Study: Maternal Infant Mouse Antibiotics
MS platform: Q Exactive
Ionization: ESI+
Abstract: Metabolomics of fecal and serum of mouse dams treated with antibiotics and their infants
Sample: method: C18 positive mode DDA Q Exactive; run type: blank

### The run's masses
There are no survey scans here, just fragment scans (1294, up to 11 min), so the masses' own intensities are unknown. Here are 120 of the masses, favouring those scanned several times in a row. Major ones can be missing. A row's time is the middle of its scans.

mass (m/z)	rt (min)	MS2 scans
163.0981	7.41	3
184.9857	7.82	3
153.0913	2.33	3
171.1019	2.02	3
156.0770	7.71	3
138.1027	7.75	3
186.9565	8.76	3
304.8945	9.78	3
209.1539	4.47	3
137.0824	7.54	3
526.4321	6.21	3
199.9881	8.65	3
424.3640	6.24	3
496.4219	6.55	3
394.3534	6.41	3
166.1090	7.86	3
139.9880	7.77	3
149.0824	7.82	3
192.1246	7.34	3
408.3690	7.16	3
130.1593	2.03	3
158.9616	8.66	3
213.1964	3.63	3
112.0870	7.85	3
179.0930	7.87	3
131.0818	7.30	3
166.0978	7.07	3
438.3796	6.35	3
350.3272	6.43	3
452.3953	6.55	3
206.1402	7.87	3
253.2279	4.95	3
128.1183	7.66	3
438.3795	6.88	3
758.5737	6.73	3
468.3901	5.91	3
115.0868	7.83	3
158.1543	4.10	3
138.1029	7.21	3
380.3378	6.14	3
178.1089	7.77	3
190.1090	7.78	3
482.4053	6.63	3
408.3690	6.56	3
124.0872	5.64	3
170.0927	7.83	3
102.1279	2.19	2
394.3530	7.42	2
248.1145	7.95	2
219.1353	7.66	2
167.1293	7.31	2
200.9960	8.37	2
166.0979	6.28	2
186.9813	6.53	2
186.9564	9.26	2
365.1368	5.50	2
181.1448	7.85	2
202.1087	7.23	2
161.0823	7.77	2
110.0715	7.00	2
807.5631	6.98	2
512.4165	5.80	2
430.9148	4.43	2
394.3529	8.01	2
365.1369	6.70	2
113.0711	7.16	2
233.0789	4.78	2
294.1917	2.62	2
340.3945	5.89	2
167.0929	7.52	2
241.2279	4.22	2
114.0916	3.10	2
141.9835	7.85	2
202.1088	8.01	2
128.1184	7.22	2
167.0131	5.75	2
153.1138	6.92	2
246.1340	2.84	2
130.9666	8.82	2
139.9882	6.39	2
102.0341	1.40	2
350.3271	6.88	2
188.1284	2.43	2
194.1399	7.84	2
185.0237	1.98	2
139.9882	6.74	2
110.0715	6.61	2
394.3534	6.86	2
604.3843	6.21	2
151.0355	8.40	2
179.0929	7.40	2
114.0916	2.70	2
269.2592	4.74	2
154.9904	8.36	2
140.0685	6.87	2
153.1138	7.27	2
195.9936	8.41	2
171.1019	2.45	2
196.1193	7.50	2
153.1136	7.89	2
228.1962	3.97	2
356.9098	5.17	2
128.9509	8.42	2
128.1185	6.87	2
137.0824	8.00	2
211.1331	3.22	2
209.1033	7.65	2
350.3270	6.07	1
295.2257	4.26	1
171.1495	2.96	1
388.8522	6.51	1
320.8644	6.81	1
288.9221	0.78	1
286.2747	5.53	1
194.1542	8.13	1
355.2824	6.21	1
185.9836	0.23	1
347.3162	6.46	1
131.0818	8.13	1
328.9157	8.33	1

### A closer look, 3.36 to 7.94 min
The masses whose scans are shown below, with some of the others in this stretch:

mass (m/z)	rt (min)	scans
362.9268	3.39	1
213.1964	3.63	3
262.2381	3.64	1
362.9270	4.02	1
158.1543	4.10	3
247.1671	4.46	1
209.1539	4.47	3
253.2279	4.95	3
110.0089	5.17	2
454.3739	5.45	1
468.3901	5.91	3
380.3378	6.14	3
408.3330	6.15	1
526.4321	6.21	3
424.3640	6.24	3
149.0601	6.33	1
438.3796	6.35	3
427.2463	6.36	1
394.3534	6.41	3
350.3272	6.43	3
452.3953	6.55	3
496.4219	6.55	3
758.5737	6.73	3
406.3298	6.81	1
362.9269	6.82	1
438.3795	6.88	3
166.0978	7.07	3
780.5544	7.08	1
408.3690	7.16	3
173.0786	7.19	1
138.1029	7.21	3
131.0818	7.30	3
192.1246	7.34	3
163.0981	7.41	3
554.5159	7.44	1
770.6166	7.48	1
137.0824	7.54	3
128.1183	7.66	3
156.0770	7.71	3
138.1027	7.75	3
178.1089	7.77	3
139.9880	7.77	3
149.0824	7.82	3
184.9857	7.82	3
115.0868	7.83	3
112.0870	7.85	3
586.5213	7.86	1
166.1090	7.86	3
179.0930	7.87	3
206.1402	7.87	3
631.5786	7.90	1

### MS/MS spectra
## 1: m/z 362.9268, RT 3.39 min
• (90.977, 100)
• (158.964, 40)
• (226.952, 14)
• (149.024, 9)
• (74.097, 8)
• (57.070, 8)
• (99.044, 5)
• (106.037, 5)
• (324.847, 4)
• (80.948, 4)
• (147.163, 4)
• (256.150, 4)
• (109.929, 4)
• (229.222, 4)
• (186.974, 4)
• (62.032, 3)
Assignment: Reads as salt cluster ion.

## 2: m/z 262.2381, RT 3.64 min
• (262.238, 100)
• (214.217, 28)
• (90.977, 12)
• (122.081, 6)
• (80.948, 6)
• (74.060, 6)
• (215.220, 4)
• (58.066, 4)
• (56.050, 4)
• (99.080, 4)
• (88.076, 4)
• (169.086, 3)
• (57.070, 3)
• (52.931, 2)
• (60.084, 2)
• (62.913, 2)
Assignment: The ion is C14H32NO3+. Likely class: Organonitrogen compounds.
Peaks:
56.050: C3H6N+
57.070: C4H9+
58.066: C3H8N+
74.060: C3H8NO+
88.076: C4H10NO+
99.080: C6H11O+
122.081: C4H12NO3+
214.217: C13H28NO+ loss of CH4O2
262.238: C14H32NO3+ precursor
Structure candidates for C14H32NO3 [M]+, most likely first:
CCCCCCCCCC[N+](O)(CCO)CCO (in silico) (0.15)
none of these (0.85)

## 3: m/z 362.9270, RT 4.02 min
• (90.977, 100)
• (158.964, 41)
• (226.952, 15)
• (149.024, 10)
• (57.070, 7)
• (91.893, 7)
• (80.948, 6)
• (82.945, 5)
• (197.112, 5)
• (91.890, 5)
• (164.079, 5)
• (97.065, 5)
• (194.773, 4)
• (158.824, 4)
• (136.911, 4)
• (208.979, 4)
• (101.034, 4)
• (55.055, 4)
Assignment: Reads as salt cluster ion.

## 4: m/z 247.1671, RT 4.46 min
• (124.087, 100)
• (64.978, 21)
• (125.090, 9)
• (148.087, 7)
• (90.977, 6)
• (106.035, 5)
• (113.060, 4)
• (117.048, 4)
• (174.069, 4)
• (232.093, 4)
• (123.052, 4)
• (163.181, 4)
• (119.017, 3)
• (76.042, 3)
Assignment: The ion is C12H19N6+.
Peaks:
124.087: C6H10N3+
148.087: C8H10N3+ loss of C4H9N3

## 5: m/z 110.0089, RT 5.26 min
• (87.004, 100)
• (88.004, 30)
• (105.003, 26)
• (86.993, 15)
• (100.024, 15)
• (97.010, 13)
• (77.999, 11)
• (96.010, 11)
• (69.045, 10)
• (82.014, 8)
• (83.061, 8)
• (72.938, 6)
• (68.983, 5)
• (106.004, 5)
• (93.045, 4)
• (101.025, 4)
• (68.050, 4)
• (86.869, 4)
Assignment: Likely magnesium adduct ion: MgC3H4NO2+.

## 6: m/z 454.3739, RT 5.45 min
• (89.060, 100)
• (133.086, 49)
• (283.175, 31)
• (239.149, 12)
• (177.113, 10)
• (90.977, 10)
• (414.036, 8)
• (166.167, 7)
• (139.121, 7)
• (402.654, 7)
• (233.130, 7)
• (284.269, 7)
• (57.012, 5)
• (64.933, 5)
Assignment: C23H52NO7+; most likely C23H48O7 as [M+NH4]+. No structure assigned.
Peaks:
89.060: C4H9O2+
133.086: C6H13O3+
177.113: C8H17O4+
239.149: C10H23O6+
283.175: C12H27O7+
Structure candidates for C23H48O7 [M+NH4]+, most likely first:
CCCCCCCCCCCOCCOCCOCCOCCOCCOCCO (0.13)
CCCCCCCCCC(C)OCCOCCOCCOCCOCCOCCO (in silico) (0.11)
CCCCCCC(CCCC)OCCOCCOCCOCCOCCOCCO (0.03)
CCCCCCCCC(CC)OCCOCCOCCOCCOCCOCCO (in silico) (0.03)
none of these (0.70)

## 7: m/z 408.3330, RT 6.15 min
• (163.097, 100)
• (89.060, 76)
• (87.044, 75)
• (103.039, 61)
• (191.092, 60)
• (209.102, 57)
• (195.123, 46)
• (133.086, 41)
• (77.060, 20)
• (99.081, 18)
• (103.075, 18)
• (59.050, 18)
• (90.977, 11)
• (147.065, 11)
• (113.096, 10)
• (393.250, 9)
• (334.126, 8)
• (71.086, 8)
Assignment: C21H46NO6+; most likely C21H42O6 as [M+NH4]+. No structure assigned.
Peaks:
59.050: C3H7O+
71.086: C5H11+
77.060: C3H9O2+
87.044: C4H7O2+
99.081: C6H11O+
103.039: C4H7O3+
103.075: C5H11O2+
113.096: C7H13O+
147.065: C6H11O4+
163.097: C7H15O4+
191.092: C8H15O5+
195.123: C8H19O5+
209.102: C8H17O6+

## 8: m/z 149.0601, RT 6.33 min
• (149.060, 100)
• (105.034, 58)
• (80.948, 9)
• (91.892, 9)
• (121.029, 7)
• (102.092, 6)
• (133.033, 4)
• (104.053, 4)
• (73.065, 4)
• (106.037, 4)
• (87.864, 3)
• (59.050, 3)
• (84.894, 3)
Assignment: C9H9O2+; most likely C9H8O2 as [M+H]+. No structure assigned.
Peaks:
105.034: C7H5O+ loss of C2H4O
121.029: C7H5O2+ loss of C2H4
149.060: C9H9O2+ precursor
Structure candidates for C9H8O2 [M+H]+, most likely first:
Cinnamic acid, O=C(O)C=Cc1ccccc1 (0.43)
Vinyl benzoate, C=COC(=O)c1ccccc1 (0.12)
none of these (0.45)

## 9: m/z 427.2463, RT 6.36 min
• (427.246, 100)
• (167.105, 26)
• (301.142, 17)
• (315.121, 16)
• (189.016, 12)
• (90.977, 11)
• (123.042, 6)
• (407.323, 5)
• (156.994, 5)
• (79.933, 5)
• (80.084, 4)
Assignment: C24H36NaO5+; most likely C24H36O5 as [M+Na]+. No structure assigned. Likely class: Benzene and substituted derivatives.
Peaks:
123.042: C5H8NaO2+
167.105: C8H16NaO2+
189.016: C8H6NaO4+
301.142: C16H22NaO4+
315.121: C16H20NaO5+
427.246: C24H36NaO5+ precursor
Structure candidates for C24H36O5 [M+Na]+, most likely first:
CCCCC(CC)COC(=O)c1ccccc1C(=O)OCC(CC)CCC(C)=O (in silico) (0.14)
2-O-octanoyl 1-O-octyl benzene-1,2-dicarboxylate, CCCCCCCCOC(=O)c1ccccc1C(=O)OC(=O)CCCCCCC (0.12)
none of these (0.74)

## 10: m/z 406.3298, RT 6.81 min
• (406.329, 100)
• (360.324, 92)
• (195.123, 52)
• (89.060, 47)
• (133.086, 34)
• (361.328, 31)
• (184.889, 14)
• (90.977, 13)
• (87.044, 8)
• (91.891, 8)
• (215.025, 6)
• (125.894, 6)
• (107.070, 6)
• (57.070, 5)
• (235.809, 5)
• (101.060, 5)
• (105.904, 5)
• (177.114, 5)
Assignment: C23H45NNaO3+; most likely C23H45NO3 as [M+Na]+. No structure assigned. This ion alone may not settle the call.
Peaks:
57.070: C4H9+
87.044: C4H7O2+
101.060: C5H9O2+
107.070: C4H11O3+
360.324: C22H43NNaO+ loss of CH2O2
406.329: C23H45NNaO3+ precursor

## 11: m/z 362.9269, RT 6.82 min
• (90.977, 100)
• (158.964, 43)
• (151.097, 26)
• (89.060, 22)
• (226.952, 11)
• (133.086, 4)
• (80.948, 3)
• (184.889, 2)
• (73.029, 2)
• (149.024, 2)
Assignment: Reads as salt cluster ion.

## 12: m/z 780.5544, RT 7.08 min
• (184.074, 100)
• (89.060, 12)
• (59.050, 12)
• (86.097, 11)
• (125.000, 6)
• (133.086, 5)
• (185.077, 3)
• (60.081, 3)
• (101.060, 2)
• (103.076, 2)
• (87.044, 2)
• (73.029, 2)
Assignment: Fragments are those of a phosphatidylcholine. Mass fits PC 36:5, C44H78NO8P, as [M+H]+.
Peaks:
59.050: C3H7O+
86.097: C5H12N+
125.000: C2H6O4P+
184.074: C5H15NO4P+

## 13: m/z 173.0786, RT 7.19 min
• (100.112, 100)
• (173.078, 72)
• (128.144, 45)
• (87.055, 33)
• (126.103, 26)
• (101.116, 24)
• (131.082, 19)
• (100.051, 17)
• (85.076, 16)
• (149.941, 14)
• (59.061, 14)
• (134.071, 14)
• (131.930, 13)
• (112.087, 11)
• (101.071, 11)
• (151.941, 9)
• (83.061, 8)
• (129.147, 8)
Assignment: By mass alone: 134.071 C7H8N3+, 131.082 C5H11N2O2+, 112.087 C5H10N3+, 101.071 C4H9N2O+, 100.051 C3H6N3O+, 83.061 C4H7N2+. Formula: undetermined. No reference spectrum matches.

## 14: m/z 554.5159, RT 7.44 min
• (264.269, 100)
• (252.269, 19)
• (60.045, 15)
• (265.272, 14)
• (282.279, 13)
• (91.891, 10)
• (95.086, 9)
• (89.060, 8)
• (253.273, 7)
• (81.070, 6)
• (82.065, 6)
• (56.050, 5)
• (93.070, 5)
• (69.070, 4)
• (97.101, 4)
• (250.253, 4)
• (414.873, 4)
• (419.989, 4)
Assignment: C34H68NO4+; most likely C34H67NO4 as [M+H]+. No structure assigned. Likely class: Sphingolipids.
Peaks:
56.050: C3H6N+
60.045: C2H6NO+
69.070: C5H9+
81.070: C6H9+
82.065: C5H8N+
93.070: C7H9+
95.086: C7H11+
97.101: C7H13+
252.269: C17H34N+
264.269: C18H34N+
282.279: C18H36NO+

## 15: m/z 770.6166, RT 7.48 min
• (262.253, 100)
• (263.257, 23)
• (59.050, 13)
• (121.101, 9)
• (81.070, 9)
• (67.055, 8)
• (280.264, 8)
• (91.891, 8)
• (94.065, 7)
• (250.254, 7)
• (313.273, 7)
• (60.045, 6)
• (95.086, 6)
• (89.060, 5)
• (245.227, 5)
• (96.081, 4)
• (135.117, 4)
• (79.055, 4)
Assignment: By mass alone: 121.101 C9H13+, 95.086 C7H11+, 94.065 C6H8N+, 81.070 C6H9+, 67.055 C5H7+, 60.045 C2H6NO+, 59.050 C3H7O+. Formula: undetermined. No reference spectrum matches.

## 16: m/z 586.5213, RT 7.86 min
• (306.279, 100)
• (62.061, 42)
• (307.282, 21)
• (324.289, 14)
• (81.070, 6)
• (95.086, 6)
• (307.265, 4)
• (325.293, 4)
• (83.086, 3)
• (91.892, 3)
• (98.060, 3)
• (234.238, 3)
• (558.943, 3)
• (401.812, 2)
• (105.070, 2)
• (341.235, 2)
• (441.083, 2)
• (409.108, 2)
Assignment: C38H68NO3+; most likely C38H67NO3 as [M+H]+. No structure assigned. Likely class: Fatty Acyls.
Peaks:
62.061: C2H8NO+
81.070: C6H9+
95.086: C7H11+
306.279: C20H36NO+
324.289: C20H38NO2+
Structure candidates for C38H67NO3 [M+H]+, most likely first:
CCCCCC=CCC=CCCCCCCCC(=O)NCCOC(=O)CCCCCCCC=CCC=CCCCCC (in silico) (0.17)
CCCCCC=CCC=CCCCCCCCC(=O)N(CCO)C(=O)CCCCCCCC=CCC=CCCCCC (0.14)
none of these (0.69)

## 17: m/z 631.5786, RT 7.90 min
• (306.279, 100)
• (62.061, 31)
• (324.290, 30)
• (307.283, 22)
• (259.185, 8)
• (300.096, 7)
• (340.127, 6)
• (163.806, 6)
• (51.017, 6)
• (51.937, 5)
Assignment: Candidate ion formulas, none certain: C40H75N2O3+, score 0.52. The first would be C40H74N2O3 as [M+H]+. Under C40H75N2O3+: fragment formulas: 324.290 C20H38NO2+, 306.279 C20H36NO+, 62.061 C2H8NO+. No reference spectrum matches.

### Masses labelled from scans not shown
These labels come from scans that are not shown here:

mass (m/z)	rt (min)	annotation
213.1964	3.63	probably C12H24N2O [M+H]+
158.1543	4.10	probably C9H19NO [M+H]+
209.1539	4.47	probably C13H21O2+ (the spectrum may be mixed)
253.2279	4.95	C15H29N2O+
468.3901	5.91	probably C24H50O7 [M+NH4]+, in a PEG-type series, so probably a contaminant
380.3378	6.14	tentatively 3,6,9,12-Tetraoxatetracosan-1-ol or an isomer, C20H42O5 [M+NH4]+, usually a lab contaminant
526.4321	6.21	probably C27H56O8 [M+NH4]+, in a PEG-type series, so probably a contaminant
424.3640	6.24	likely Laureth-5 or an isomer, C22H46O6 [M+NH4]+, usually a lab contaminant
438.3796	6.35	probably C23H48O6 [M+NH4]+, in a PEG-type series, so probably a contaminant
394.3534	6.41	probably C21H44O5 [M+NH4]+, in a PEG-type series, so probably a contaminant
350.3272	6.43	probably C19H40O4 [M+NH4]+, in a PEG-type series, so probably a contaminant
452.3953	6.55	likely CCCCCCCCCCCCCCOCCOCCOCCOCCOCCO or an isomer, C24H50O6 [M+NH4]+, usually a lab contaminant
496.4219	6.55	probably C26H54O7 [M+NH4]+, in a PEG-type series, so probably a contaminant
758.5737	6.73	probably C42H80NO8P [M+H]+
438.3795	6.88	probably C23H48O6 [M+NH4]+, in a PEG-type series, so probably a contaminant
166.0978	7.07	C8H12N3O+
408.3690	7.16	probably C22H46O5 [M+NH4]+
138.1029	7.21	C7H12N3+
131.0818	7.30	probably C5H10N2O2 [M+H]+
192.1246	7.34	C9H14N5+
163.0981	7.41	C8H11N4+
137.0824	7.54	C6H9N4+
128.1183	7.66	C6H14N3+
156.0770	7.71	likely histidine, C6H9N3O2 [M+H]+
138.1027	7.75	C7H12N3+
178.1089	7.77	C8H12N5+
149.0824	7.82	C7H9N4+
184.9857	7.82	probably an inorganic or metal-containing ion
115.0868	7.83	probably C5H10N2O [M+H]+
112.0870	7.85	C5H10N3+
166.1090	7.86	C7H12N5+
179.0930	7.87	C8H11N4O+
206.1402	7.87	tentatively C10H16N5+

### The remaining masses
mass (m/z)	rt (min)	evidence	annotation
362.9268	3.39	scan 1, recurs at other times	probably a salt cluster ion (perhaps background, or a peak's tail)
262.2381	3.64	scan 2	C14H32NO3+
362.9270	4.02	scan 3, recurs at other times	probably a salt cluster ion (perhaps background, or a peak's tail)
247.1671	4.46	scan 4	C12H19N6+
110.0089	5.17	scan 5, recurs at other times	probably a magnesium adduct ion (perhaps background, or a peak's tail)
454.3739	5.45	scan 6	probably C23H48O7 [M+NH4]+
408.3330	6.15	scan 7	probably C21H42O6 [M+NH4]+
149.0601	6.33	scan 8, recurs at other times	probably C9H8O2 [M+H]+ (perhaps background, or a peak's tail)
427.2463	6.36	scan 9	probably C24H36O5 [M+Na]+
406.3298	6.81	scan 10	probably C23H45NO3 [M+Na]+
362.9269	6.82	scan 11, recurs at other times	probably a salt cluster ion (perhaps background, or a peak's tail)
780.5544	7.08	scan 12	PC 36:5, C44H78NO8P [M+H]+
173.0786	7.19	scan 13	not assigned
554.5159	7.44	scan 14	probably C34H67NO4 [M+H]+
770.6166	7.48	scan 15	not assigned
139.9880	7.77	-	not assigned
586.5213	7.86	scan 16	probably C38H67NO3 [M+H]+
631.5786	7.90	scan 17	not assigned